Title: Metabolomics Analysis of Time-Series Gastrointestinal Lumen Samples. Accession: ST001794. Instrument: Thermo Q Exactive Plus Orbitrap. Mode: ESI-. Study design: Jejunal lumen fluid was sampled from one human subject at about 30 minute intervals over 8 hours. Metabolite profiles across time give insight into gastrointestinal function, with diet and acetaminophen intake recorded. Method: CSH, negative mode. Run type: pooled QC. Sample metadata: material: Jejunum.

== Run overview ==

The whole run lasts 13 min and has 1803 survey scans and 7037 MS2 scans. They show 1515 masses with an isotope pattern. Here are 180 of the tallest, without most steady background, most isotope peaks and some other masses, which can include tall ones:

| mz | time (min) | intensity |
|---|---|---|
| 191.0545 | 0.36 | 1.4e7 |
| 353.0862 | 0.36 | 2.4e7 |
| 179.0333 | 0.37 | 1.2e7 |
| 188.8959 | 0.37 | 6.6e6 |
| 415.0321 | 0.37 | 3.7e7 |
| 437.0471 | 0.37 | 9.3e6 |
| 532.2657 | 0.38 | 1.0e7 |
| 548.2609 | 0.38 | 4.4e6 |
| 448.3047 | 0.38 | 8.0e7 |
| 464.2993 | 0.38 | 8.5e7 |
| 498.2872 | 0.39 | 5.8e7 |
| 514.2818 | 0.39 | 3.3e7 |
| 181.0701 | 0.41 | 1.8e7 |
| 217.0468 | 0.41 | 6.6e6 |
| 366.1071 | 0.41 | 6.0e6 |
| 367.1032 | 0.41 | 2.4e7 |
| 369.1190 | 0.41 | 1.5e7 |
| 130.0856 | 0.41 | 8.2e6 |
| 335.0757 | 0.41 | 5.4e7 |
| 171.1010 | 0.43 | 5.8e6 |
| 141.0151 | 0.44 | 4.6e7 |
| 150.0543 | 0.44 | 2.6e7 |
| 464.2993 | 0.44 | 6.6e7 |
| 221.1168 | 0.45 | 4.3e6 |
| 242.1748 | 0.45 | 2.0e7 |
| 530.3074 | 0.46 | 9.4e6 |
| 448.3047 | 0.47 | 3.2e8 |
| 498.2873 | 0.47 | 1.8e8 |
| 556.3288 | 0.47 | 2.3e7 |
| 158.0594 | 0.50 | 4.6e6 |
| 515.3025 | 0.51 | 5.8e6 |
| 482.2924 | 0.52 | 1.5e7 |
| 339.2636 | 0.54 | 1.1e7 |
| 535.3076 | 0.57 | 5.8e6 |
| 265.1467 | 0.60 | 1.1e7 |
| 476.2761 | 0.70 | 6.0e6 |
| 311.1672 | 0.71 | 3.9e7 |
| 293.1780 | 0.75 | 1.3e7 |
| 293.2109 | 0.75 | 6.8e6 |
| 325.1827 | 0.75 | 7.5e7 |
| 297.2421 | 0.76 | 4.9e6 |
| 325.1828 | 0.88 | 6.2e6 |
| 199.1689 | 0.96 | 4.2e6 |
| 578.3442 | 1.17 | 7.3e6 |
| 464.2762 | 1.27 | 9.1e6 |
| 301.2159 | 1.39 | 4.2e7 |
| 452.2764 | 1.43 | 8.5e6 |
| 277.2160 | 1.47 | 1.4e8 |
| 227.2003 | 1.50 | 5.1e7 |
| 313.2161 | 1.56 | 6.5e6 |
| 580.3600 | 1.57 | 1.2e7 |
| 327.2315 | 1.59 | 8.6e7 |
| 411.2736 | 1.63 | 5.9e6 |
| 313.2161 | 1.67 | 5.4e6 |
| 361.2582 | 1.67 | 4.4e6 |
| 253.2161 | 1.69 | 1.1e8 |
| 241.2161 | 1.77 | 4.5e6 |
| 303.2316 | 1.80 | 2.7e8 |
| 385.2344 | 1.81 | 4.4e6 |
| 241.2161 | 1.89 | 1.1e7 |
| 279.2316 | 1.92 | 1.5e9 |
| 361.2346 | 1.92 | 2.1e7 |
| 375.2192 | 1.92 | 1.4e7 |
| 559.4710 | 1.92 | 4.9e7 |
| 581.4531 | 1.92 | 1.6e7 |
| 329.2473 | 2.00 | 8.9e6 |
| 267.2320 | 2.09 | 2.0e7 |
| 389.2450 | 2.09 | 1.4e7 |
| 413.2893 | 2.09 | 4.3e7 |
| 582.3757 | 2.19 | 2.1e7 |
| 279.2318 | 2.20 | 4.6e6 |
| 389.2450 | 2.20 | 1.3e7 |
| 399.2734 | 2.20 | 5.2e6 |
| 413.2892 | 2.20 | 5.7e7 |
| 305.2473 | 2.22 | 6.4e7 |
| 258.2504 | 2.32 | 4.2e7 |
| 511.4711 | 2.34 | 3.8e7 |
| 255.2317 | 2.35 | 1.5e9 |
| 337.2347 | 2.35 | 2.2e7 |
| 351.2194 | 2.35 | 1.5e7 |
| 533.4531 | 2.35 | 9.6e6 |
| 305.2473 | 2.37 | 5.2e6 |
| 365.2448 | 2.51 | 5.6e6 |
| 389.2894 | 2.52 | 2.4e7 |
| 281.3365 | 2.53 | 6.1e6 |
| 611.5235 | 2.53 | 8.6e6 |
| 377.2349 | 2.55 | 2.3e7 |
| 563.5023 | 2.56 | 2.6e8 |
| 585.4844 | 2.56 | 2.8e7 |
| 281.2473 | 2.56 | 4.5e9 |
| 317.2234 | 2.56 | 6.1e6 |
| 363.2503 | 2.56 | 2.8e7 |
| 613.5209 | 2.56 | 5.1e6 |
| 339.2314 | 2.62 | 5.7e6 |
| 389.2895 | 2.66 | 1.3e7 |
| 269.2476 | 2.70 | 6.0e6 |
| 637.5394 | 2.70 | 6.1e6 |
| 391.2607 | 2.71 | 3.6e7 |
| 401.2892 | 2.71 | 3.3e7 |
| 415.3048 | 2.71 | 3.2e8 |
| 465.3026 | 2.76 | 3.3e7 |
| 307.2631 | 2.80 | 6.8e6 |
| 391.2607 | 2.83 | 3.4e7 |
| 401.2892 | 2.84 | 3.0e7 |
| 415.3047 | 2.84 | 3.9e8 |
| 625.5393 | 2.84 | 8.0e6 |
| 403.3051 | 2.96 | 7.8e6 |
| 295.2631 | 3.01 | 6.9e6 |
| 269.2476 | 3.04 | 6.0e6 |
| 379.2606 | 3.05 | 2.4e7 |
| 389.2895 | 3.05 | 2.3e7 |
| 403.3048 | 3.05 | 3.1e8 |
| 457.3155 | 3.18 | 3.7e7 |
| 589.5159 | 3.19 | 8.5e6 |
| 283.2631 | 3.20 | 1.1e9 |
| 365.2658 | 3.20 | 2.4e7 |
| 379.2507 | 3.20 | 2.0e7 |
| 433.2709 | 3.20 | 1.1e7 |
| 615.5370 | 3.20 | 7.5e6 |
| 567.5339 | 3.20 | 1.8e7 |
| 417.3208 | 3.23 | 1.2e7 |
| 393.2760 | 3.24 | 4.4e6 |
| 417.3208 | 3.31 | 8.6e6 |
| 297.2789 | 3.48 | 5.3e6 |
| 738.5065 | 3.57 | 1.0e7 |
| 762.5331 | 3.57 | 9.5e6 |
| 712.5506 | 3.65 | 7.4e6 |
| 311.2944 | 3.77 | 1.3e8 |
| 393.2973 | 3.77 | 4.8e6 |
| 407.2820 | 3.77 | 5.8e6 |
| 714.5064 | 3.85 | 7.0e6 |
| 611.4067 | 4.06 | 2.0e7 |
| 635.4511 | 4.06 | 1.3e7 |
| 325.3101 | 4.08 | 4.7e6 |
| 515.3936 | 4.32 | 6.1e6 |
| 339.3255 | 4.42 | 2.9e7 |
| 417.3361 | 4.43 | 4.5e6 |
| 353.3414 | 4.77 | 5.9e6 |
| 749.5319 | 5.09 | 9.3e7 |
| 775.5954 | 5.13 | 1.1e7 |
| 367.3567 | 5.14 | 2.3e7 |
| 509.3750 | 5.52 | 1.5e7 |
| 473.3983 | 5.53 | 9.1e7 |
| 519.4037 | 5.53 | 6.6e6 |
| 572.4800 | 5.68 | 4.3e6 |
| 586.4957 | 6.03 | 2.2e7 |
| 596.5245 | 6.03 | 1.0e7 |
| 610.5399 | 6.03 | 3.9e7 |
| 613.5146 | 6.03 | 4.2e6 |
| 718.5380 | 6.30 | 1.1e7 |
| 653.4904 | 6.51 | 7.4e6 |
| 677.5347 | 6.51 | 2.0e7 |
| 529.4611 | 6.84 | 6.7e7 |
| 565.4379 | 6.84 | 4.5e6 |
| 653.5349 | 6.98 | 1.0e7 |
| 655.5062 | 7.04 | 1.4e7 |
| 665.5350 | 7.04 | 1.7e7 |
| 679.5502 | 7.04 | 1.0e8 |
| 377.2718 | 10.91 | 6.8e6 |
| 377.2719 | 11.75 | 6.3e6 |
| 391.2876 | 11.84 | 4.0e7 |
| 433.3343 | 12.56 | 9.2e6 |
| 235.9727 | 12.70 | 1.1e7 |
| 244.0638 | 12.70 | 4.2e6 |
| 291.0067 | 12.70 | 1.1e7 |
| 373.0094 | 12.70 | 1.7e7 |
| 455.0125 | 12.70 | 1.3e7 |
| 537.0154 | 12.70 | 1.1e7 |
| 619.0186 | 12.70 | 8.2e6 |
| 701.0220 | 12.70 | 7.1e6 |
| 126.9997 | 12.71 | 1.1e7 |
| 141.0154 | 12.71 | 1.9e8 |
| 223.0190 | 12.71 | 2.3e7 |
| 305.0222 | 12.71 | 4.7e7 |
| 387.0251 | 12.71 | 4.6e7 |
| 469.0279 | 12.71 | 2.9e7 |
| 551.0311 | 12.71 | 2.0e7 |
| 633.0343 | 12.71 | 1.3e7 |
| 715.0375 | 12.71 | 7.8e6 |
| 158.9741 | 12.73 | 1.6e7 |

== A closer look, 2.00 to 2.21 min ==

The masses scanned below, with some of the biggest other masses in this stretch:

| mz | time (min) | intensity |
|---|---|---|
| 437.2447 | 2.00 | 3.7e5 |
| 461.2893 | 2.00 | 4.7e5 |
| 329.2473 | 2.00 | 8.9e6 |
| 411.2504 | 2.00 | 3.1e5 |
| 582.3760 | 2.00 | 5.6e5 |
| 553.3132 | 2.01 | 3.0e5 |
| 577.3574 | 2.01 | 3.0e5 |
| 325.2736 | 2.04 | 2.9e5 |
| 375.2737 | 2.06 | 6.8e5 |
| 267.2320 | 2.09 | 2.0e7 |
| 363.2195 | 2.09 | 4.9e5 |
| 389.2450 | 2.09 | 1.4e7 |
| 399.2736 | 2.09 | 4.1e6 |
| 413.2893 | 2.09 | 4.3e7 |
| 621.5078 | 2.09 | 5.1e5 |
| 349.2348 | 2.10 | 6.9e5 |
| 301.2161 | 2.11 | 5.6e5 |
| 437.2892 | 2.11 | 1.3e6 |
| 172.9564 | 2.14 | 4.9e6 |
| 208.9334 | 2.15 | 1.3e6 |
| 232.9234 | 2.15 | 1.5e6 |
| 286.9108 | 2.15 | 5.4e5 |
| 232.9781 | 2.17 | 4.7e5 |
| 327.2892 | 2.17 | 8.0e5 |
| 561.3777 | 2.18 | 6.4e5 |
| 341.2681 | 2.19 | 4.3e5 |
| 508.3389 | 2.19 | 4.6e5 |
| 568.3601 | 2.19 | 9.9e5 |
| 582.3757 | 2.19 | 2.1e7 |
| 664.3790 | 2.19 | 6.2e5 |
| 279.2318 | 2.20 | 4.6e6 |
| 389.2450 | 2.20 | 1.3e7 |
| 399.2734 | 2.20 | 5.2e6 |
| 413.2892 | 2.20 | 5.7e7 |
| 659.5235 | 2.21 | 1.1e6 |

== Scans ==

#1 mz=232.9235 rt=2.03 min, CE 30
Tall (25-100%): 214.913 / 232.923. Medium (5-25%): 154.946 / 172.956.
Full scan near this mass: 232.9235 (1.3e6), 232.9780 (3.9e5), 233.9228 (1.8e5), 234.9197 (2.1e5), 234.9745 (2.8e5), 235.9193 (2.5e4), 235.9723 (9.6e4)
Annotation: Reads as inorganic or metal-containing ion.

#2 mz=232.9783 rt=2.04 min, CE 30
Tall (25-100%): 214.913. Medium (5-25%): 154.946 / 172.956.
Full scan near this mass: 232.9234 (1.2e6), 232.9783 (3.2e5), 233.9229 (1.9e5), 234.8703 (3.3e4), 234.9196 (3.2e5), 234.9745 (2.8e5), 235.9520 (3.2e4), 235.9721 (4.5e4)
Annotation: Reads as inorganic or metal-containing ion. The spectrum may be mixed.

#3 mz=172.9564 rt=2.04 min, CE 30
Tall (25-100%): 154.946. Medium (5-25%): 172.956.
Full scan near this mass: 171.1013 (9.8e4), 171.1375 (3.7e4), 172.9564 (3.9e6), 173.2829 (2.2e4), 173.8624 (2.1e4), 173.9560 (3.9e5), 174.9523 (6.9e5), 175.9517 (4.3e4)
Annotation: Best ion formula, uncertain: C7H3Cl2O-. Possibly formed in the source.

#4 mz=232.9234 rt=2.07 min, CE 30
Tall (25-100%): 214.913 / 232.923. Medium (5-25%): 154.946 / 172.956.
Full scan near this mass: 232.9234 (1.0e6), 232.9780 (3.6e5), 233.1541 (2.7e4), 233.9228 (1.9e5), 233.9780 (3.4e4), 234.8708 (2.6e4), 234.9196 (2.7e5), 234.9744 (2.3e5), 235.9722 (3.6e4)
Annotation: Reads as inorganic or metal-containing ion.

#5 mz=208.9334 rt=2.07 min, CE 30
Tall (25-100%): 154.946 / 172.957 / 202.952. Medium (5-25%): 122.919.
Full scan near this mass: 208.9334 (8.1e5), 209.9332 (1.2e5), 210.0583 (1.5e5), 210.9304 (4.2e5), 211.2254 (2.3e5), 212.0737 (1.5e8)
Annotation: Reads as inorganic or metal-containing ion.

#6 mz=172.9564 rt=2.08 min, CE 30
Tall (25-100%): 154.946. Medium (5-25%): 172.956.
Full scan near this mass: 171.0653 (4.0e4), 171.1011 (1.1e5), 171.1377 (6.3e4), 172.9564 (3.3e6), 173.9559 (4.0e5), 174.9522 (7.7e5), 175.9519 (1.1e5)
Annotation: Best ion formula, uncertain: C7H3Cl2O-. Possibly formed in the source.

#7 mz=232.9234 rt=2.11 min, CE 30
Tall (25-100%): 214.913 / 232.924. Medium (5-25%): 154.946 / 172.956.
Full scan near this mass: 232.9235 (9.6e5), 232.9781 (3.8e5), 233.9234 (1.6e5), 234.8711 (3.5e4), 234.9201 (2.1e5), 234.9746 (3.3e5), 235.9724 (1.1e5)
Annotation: Reads as inorganic or metal-containing ion.

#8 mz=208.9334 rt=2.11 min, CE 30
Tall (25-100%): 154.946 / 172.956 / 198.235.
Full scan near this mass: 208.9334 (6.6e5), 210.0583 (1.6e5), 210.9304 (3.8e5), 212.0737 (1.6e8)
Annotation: Best ion formula, uncertain: C7H4Cl3O-. This scan alone may not settle the call.
Peak assignments: m/z 172.956 C7H3Cl2O-

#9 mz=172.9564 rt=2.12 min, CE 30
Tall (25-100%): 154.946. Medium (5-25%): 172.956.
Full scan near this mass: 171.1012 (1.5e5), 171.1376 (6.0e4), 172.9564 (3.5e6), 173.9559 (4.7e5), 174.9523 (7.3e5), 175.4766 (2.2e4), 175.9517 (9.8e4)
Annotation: Best ion formula, uncertain: C7H3Cl2O-. Possibly formed in the source.

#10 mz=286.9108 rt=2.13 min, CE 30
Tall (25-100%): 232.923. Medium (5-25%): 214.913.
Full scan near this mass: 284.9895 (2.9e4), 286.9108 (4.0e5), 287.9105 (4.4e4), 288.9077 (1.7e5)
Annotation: Reads as metal adduct ion.

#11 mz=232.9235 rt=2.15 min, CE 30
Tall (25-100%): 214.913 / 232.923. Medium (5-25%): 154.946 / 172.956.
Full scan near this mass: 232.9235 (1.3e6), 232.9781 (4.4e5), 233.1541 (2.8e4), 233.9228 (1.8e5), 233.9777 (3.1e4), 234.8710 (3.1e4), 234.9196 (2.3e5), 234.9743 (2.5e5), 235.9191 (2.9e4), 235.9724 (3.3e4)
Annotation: Reads as inorganic or metal-containing ion.

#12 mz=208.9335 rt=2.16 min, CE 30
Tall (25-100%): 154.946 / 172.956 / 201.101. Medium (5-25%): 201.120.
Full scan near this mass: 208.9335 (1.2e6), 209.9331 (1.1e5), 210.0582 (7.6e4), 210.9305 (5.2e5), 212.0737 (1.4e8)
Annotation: Best ion formula, uncertain: C7H4Cl3O-. This scan alone may not settle the call.
Peak assignments: m/z 172.956 C7H3Cl2O-

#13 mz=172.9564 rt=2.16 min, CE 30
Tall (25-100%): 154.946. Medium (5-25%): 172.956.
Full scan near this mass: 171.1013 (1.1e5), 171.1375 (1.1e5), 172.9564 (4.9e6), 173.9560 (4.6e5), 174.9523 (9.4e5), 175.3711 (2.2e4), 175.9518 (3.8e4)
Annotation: Best ion formula, uncertain: C7H3Cl2O-. Possibly formed in the source.

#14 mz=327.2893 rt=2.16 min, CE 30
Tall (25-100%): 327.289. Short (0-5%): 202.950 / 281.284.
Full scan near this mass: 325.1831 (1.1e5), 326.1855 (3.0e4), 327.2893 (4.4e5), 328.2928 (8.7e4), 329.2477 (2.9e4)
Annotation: Composition C20H39O3-; not identified further. This scan alone may not settle the call.
Peak assignments: m/z 281.284 C19H37O-; m/z 327.289 C20H39O3- precursor

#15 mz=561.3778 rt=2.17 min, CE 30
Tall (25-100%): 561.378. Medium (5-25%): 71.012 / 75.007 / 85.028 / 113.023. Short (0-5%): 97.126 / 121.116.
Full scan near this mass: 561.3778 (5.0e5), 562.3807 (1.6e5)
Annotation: Likely formula C33H54O7 ([M-H]-, ion C33H53O7-).

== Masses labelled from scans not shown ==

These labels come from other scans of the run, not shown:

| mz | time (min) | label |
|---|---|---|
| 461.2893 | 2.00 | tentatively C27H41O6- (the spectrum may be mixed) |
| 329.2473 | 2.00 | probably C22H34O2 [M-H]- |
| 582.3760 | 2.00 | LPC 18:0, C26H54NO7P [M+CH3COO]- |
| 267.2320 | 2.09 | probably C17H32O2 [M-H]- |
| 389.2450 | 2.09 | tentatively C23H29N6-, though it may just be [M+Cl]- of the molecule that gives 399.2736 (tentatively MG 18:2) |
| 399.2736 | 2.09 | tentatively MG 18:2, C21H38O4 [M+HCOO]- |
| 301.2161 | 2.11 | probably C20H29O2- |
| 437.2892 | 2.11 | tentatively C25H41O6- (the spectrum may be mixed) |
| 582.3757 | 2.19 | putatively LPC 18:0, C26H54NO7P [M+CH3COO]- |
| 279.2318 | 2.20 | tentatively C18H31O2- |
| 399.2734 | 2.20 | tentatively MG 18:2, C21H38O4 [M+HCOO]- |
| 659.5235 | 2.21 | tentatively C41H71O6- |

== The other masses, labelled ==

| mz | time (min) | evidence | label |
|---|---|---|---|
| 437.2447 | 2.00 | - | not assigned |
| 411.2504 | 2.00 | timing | probably [M-H+CH3COONa]- of the molecule that gives 329.2473 (C22H34O2) |
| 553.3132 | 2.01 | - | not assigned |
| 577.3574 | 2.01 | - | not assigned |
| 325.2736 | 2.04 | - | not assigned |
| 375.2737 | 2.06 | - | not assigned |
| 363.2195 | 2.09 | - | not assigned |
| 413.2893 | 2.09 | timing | probably [M+CH3COO]- of the molecule that gives 399.2736 (tentatively MG 18:2) |
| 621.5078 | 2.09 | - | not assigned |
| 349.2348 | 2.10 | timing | probably [M-H+CH3COONa]- of the molecule that gives 267.2320 (C17H32O2) |
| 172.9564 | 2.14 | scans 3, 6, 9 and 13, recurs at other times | tentatively C7H3Cl2O- (perhaps background, or a peak's tail) |
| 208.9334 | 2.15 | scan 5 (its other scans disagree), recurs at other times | probably an inorganic or metal-containing ion (perhaps background, or a peak's tail) |
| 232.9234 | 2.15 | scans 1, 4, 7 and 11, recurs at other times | probably an inorganic or metal-containing ion (perhaps background, or a peak's tail) |
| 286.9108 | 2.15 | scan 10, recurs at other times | probably a metal adduct ion (perhaps background, or a peak's tail) |
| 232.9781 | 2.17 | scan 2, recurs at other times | probably an inorganic or metal-containing ion (perhaps background, or a peak's tail) |
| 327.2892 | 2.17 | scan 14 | probably C20H39O3- |
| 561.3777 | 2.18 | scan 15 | probably C33H54O7 [M-H]- |
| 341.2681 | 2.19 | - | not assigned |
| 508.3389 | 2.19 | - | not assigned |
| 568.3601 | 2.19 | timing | probably [M+HCOO]- of the molecule that gives 582.3757 (putatively LPC 18:0) |
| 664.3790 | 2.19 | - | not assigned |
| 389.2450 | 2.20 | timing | probably [M+Cl]- of the molecule that gives 399.2734 (tentatively MG 18:2) |
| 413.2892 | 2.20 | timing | probably [M+CH3COO]- of the molecule that gives 399.2734 (tentatively MG 18:2) |

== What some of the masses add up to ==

- At 2.00 min, 2 masses probably come from one molecule, C22H34O2: 329.2473 [M-H]- and 411.2504 [M-H+CH3COONa]-.
- At 2.09 min, 2 masses probably come from one molecule, tentatively MG 18:2 (C21H38O4): 399.2736 [M+HCOO]- and 413.2893 [M+CH3COO]-.
- At 2.09 min, 2 masses probably come from one molecule, C17H32O2: 267.2320 [M-H]- and 349.2348 [M-H+CH3COONa]-.
- At 2.19 min, 2 masses probably come from one molecule, putatively LPC 18:0 (C26H54NO7P): 582.3757 [M+CH3COO]- and 568.3601 [M+HCOO]-.
- At 2.20 min, 3 masses probably come from one molecule, tentatively MG 18:2 (C21H38O4): 399.2734 [M+HCOO]-, 413.2892 [M+CH3COO]- and 389.2450 [M+Cl]-.